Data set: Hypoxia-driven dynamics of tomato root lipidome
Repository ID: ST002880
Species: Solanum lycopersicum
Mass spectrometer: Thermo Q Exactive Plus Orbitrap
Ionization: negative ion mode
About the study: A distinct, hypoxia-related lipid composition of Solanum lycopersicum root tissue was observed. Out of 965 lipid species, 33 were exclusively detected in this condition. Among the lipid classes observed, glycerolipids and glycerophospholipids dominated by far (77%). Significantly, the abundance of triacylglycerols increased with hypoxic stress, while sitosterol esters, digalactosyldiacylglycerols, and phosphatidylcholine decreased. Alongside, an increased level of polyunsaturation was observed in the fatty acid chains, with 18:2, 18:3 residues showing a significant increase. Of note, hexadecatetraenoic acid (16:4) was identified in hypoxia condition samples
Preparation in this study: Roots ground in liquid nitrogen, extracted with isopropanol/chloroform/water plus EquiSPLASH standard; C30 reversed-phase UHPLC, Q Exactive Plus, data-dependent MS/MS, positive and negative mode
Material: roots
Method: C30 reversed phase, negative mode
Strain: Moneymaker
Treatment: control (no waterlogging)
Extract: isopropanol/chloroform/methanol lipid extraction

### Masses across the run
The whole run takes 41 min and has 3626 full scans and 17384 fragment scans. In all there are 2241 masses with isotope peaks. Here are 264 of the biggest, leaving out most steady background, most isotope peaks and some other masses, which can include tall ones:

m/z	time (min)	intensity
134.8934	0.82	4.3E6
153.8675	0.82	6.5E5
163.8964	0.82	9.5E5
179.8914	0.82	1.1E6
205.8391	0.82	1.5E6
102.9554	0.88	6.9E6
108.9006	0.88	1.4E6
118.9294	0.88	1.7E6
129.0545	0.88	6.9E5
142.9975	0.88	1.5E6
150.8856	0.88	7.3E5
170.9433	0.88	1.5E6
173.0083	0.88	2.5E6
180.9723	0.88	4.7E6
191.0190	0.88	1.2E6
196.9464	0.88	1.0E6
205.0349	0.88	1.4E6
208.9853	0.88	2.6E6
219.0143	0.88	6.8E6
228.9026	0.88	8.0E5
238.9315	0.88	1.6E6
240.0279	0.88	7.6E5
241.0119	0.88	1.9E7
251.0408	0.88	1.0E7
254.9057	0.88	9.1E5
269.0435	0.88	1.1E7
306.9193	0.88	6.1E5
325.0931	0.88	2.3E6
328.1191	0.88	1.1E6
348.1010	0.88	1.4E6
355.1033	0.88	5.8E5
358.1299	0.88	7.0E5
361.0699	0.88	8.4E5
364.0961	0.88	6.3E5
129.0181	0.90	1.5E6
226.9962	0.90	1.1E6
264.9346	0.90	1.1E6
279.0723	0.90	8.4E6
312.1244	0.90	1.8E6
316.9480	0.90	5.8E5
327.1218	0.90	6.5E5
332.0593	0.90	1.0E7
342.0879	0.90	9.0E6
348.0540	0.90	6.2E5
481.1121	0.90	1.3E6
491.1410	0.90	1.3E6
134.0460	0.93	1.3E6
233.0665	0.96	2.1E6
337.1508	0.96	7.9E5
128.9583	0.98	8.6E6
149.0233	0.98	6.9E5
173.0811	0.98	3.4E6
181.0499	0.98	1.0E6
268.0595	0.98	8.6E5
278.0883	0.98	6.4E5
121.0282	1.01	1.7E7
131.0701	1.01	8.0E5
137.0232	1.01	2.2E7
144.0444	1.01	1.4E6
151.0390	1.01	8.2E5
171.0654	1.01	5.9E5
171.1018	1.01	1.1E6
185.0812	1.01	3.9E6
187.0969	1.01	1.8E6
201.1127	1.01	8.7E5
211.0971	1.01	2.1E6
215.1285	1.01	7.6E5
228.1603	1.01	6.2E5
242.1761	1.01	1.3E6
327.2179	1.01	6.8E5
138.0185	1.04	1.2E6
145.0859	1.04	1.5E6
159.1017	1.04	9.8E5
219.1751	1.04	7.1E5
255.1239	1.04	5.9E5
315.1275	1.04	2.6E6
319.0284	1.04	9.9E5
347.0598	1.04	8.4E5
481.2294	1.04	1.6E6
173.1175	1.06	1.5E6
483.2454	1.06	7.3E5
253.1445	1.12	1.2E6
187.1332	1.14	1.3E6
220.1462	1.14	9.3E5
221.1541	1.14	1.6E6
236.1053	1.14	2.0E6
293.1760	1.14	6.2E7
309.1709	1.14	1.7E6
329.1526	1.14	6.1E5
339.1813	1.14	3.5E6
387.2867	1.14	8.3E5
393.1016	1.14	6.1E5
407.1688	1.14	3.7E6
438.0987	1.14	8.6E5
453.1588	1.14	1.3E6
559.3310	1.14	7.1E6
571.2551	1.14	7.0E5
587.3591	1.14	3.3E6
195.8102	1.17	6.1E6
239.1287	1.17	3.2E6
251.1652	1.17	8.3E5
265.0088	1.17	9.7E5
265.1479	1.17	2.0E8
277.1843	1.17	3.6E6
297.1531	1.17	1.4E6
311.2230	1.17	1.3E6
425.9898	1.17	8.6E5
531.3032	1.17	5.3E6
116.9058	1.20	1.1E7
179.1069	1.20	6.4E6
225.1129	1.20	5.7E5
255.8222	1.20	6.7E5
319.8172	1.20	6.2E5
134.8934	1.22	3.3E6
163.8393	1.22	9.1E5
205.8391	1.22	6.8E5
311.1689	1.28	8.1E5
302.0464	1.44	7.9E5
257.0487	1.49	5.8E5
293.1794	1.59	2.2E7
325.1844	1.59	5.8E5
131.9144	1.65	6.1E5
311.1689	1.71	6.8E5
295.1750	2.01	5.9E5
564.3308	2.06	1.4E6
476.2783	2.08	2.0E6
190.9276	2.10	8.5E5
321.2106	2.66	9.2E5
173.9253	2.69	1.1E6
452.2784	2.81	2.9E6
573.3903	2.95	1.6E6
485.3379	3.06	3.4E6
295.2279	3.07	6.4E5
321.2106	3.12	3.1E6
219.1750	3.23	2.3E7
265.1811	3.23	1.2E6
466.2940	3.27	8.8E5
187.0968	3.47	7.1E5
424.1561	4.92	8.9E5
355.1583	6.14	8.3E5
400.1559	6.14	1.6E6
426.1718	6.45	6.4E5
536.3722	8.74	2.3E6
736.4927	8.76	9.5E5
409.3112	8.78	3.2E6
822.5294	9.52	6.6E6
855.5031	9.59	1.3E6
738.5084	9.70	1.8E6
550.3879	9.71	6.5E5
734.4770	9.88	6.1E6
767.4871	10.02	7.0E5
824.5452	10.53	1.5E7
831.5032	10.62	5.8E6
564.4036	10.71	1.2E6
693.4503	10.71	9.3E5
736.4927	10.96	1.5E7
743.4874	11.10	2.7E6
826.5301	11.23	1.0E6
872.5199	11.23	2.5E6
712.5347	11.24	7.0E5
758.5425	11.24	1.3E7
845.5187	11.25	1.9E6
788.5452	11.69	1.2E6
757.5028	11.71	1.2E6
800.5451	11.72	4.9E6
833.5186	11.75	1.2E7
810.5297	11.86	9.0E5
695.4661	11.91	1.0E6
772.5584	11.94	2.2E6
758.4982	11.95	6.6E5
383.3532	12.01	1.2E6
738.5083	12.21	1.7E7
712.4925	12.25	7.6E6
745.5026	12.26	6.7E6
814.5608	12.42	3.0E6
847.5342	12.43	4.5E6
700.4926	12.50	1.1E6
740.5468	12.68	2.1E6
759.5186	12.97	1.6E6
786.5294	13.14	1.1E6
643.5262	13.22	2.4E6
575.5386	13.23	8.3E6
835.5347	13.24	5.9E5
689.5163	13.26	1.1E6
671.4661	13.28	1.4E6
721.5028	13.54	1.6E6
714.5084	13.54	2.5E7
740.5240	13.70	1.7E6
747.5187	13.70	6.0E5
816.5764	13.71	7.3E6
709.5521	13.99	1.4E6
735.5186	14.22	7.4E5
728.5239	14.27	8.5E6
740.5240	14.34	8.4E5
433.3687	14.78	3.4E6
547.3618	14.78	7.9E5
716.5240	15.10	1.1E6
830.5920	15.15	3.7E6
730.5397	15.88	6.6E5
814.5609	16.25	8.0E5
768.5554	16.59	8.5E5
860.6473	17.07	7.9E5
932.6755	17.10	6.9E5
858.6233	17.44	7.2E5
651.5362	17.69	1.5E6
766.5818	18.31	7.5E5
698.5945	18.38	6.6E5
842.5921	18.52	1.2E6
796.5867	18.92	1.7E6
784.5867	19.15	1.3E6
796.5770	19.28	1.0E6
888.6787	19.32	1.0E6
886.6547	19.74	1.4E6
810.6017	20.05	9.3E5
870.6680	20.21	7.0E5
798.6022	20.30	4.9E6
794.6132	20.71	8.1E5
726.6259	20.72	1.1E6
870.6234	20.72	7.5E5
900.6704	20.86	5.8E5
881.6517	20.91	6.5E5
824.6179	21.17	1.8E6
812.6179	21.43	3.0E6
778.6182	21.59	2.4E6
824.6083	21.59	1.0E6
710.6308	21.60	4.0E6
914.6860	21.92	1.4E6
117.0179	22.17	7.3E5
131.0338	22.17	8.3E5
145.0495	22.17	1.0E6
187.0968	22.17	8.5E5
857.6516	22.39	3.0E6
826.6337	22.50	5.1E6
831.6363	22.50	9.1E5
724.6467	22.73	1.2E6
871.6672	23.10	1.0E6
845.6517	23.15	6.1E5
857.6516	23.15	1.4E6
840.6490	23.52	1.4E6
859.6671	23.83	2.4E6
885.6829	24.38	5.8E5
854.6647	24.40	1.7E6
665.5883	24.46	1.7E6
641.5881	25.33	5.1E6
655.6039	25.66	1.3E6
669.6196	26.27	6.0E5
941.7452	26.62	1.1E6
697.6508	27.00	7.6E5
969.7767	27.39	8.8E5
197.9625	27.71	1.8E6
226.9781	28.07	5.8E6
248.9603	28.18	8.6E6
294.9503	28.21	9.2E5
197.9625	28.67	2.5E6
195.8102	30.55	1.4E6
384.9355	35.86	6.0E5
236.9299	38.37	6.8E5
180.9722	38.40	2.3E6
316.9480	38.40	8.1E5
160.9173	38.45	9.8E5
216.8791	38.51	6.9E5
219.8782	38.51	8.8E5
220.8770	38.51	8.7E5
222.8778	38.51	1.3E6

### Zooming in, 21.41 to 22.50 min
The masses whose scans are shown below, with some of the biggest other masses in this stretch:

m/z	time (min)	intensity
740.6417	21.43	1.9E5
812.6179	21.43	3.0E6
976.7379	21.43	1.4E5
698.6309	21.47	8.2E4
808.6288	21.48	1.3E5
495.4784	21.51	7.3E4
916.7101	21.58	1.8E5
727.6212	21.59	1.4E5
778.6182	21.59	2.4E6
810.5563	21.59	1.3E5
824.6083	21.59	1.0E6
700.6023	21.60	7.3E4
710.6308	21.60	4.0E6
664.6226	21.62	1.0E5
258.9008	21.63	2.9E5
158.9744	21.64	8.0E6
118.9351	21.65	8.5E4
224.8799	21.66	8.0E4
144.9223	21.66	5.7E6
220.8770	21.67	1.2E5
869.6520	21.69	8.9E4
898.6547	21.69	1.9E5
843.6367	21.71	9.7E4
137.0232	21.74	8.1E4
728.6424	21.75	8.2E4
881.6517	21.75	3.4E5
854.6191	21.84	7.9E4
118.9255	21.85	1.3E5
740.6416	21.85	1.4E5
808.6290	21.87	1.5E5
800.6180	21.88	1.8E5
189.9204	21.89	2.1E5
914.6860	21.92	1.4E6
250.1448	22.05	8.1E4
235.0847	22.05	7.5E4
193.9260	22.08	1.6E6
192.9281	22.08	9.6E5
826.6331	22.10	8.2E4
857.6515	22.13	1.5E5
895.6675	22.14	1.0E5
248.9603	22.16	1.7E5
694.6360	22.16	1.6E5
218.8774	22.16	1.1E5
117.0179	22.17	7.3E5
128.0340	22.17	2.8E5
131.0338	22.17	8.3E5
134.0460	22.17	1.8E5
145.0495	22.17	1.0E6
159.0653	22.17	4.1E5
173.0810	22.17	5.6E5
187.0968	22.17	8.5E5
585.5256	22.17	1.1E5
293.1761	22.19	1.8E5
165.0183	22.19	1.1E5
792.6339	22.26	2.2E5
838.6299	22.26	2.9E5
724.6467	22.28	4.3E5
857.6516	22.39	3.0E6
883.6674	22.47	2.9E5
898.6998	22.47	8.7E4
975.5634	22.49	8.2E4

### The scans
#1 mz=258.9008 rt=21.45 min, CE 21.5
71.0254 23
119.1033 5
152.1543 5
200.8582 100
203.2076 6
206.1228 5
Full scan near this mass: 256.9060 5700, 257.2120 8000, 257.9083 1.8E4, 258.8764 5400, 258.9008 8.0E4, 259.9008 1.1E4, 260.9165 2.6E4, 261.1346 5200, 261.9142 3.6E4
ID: Likely inorganic or metal-containing ion. A better scan would help confirm this.

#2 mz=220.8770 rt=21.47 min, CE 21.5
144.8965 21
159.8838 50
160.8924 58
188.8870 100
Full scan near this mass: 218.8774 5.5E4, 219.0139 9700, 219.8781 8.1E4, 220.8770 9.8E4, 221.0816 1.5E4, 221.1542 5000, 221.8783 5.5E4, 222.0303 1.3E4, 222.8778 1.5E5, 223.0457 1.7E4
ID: Likely inorganic or metal-containing ion.

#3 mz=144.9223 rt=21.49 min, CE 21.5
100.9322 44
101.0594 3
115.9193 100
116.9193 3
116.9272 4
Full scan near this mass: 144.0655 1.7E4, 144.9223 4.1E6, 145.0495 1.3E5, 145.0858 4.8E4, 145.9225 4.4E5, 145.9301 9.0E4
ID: Likely inorganic or metal-containing ion.

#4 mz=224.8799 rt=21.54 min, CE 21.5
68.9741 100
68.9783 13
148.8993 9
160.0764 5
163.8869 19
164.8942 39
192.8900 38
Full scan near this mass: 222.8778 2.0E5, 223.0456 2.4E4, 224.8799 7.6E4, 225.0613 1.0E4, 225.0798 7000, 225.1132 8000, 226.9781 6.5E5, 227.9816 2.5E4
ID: Likely inorganic or metal-containing ion.

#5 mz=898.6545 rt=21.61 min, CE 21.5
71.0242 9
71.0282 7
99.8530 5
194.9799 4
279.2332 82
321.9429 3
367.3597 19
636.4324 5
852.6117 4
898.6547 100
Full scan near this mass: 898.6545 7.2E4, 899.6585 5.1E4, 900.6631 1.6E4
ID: Likely formula C50H94NO10P ([M-H]-, ion C50H93NO10P-).
Peak assignments: 279.2332: C18H31O2-; 852.6117: C48H87NO9P- (C2H6O lost); 898.6547: precursor

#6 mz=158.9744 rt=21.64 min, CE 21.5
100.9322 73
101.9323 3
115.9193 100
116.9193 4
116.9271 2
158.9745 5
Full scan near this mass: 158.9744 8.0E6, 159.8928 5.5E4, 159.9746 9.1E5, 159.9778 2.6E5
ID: Likely inorganic or metal-containing ion.

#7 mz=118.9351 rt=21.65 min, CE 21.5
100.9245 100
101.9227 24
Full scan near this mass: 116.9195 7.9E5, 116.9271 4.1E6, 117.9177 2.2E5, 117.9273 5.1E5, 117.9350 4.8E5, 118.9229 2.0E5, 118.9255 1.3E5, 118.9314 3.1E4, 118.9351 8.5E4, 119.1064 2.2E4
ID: Likely inorganic or metal-containing ion. A better scan would help confirm this. The spectrum may be mixed.

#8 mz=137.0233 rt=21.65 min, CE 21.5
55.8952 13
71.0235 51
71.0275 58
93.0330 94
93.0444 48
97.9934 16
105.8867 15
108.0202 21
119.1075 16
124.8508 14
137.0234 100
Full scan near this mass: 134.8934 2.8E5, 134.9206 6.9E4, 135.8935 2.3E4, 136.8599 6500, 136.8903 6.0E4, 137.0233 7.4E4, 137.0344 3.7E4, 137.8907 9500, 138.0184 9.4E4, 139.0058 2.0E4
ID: Precursor loses CO2 to 93.0330. The spectrum may be mixed.

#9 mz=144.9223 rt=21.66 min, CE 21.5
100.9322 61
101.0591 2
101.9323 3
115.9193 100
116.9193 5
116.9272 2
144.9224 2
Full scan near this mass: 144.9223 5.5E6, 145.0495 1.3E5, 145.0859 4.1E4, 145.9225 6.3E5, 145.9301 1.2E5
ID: Likely inorganic or metal-containing ion.

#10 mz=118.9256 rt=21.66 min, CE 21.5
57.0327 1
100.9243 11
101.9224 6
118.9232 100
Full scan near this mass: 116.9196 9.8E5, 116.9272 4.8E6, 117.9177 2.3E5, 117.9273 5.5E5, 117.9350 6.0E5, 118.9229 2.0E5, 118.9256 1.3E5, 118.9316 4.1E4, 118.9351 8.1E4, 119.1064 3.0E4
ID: Likely inorganic or metal-containing ion. A better scan would help confirm this. The spectrum may be mixed.

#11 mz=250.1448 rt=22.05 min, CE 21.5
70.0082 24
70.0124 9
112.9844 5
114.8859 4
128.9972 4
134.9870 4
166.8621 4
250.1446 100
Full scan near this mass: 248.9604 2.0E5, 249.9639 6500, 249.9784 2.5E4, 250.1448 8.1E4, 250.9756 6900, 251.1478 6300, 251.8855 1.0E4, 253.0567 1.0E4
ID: Likely inorganic or metal-containing ion. A better scan would help confirm this.

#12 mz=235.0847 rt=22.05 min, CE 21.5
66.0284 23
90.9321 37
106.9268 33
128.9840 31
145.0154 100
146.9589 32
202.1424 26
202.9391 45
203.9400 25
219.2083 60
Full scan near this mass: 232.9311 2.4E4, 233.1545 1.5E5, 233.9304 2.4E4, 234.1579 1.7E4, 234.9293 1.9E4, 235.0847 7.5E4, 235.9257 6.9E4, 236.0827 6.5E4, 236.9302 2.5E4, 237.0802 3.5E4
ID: Likely inorganic or metal-containing ion. A better scan would help confirm this.

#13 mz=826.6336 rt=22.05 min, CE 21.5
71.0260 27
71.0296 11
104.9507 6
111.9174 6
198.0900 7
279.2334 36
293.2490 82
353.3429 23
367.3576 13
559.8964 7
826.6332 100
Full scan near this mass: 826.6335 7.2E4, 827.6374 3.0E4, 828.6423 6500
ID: Probably PE 42:2, C47H90NO8P, as [M-H]-.
Peak assignments: 198.0900: C6H17NO4P-; 279.2334: C18H31O2-; 293.2490: C19H33O2-; 353.3429: C23H45O2-; 367.3576: C24H47O2-; 826.6332: precursor

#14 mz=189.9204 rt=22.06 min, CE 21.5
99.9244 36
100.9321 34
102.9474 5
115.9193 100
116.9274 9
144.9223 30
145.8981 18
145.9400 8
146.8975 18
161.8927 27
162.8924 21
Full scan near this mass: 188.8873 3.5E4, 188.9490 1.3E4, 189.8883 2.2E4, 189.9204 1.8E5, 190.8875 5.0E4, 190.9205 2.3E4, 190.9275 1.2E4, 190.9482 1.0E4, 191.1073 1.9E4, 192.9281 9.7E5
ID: Likely inorganic or metal-containing ion.

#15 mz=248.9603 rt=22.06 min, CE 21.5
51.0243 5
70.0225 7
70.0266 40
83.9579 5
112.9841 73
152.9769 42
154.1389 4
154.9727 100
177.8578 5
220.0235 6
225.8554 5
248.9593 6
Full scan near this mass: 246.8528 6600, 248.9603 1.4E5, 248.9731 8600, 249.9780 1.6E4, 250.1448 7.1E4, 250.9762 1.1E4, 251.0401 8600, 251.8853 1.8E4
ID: Likely inorganic or metal-containing ion.

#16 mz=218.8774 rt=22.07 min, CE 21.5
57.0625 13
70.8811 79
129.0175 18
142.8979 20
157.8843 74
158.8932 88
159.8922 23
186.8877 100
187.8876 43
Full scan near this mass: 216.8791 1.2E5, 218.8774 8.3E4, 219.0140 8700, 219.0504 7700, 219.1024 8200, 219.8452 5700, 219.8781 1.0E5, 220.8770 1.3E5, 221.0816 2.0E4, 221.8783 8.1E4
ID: Likely inorganic or metal-containing ion.

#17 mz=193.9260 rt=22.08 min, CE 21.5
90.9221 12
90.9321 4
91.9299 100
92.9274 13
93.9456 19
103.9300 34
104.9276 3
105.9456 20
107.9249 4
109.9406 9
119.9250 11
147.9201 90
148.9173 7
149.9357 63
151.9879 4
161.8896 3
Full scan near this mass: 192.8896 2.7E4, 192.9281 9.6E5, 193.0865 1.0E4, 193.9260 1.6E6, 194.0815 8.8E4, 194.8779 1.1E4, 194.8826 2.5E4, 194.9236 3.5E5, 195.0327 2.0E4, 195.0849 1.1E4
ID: Likely inorganic or metal-containing ion.

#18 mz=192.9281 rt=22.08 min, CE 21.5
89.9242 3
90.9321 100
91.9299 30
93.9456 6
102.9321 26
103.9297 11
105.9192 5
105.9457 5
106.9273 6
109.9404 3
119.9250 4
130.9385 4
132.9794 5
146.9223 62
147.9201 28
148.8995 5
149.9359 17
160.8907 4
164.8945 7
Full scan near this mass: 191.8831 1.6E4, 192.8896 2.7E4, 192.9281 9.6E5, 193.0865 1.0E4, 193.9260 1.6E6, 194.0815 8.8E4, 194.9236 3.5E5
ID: Likely inorganic or metal-containing ion.

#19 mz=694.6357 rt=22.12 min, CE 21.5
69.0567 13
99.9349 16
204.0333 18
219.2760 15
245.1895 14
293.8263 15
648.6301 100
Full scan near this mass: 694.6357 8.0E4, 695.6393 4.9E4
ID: Composition C43H84NO5-; not identified further.
Peak assignments: 648.6301: C42H82NO3- (CH2O2 lost)

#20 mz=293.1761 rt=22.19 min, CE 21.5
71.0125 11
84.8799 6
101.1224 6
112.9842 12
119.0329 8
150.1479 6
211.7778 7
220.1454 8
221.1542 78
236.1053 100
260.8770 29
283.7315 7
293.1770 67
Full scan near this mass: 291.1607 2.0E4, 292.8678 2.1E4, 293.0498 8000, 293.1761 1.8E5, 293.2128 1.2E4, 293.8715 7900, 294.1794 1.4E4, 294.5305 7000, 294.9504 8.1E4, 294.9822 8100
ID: Ion formula probably C17H25O4-. The call may need more than this one scan.
Peak assignments: 221.1542: C14H21O2- (C3H4O2 lost); 236.1053: C13H16O4-•; 293.1770: precursor

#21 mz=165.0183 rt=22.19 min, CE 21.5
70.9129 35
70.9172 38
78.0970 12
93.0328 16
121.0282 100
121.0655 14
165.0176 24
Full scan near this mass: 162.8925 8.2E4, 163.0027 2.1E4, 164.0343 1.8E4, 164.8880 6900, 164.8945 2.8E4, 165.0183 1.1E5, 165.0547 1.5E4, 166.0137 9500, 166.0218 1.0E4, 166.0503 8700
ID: Precursor loses CO2 to 121.0282.

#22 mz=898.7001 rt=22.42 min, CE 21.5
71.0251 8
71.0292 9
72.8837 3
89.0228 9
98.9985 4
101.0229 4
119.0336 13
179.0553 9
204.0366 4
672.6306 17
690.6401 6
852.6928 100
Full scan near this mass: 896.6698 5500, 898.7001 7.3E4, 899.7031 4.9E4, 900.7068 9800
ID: Composition C51H96NO11-; not identified further. Likely class: Sphingolipids.
Peak assignments: 179.0553: C6H11O6-; 204.0366: C3H10NO9-; 672.6306: C44H82NO3-; 690.6401: C44H84NO4-; 852.6928: C50H94NO9- (CH2O2 lost)

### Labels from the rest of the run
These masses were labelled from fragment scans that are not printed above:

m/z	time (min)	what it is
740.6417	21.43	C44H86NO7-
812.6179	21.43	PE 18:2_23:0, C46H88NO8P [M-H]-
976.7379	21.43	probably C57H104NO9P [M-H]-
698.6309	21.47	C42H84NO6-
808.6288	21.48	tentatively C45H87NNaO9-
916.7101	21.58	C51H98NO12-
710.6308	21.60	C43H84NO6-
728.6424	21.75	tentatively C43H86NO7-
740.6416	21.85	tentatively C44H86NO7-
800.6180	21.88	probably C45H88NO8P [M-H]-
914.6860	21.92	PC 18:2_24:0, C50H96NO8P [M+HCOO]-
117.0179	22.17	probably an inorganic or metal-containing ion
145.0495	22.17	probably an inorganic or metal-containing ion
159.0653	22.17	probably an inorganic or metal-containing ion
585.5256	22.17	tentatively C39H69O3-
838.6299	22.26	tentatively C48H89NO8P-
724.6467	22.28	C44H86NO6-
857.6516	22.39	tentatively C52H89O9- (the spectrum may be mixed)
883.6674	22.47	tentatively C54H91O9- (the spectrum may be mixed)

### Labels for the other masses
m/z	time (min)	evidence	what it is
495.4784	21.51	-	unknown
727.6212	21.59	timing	probably [M+NO3]- of the molecule that gives 710.6308 (C42H83NO4)
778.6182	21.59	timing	probably [M+HCOO+HCOONa]- of the molecule that gives 710.6308 (C42H83NO4)
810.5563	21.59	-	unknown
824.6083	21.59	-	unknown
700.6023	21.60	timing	probably [M+Cl]- of the molecule that gives 710.6308 (C42H83NO4)
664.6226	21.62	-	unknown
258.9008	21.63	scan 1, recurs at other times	probably an inorganic or metal-containing ion (perhaps background, or a peak's tail)
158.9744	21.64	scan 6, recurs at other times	probably an inorganic or metal-containing ion (perhaps background, or a peak's tail)
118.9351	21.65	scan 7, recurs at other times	probably an inorganic or metal-containing ion (perhaps background, or a peak's tail)
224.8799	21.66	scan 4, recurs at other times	probably an inorganic or metal-containing ion (perhaps background, or a peak's tail)
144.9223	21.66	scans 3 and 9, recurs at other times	probably an inorganic or metal-containing ion (perhaps background, or a peak's tail)
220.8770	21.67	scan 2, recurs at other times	probably an inorganic or metal-containing ion (perhaps background, or a peak's tail)
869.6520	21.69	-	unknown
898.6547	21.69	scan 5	probably C50H94NO10P [M-H]-
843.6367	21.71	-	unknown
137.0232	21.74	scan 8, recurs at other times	unknown (perhaps background, or a peak's tail)
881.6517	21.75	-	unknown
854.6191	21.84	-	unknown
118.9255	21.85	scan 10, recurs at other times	probably an inorganic or metal-containing ion (perhaps background, or a peak's tail)
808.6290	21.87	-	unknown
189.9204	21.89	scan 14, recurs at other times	probably an inorganic or metal-containing ion (perhaps background, or a peak's tail)
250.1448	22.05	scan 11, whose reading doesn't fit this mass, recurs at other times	unknown (perhaps background, or a peak's tail)
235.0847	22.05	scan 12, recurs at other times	probably an inorganic or metal-containing ion (perhaps background, or a peak's tail)
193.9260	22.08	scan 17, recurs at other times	probably an inorganic or metal-containing ion (perhaps background, or a peak's tail)
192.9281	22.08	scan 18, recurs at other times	probably an inorganic or metal-containing ion (perhaps background, or a peak's tail)
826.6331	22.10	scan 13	likely PE 42:2, C47H90NO8P [M-H]-
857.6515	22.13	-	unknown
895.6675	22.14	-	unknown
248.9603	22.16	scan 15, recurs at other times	probably an inorganic or metal-containing ion (perhaps background, or a peak's tail)
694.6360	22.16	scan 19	C43H84NO5-
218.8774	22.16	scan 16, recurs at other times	probably an inorganic or metal-containing ion (perhaps background, or a peak's tail)
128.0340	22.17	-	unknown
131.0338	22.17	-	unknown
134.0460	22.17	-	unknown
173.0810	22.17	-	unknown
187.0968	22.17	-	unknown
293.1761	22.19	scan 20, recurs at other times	tentatively C17H25O4- (perhaps background, or a peak's tail)
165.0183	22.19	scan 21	unknown
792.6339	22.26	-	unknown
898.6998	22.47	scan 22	C51H96NO11-
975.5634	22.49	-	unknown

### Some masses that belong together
- At 21.60 min, 4 masses probably come from one molecule, C42H83NO4: 710.6308 [M+HCOO]-, 700.6023 [M+Cl]-, 727.6212 [M+NO3]- and 778.6182 [M+HCOO+HCOONa]-.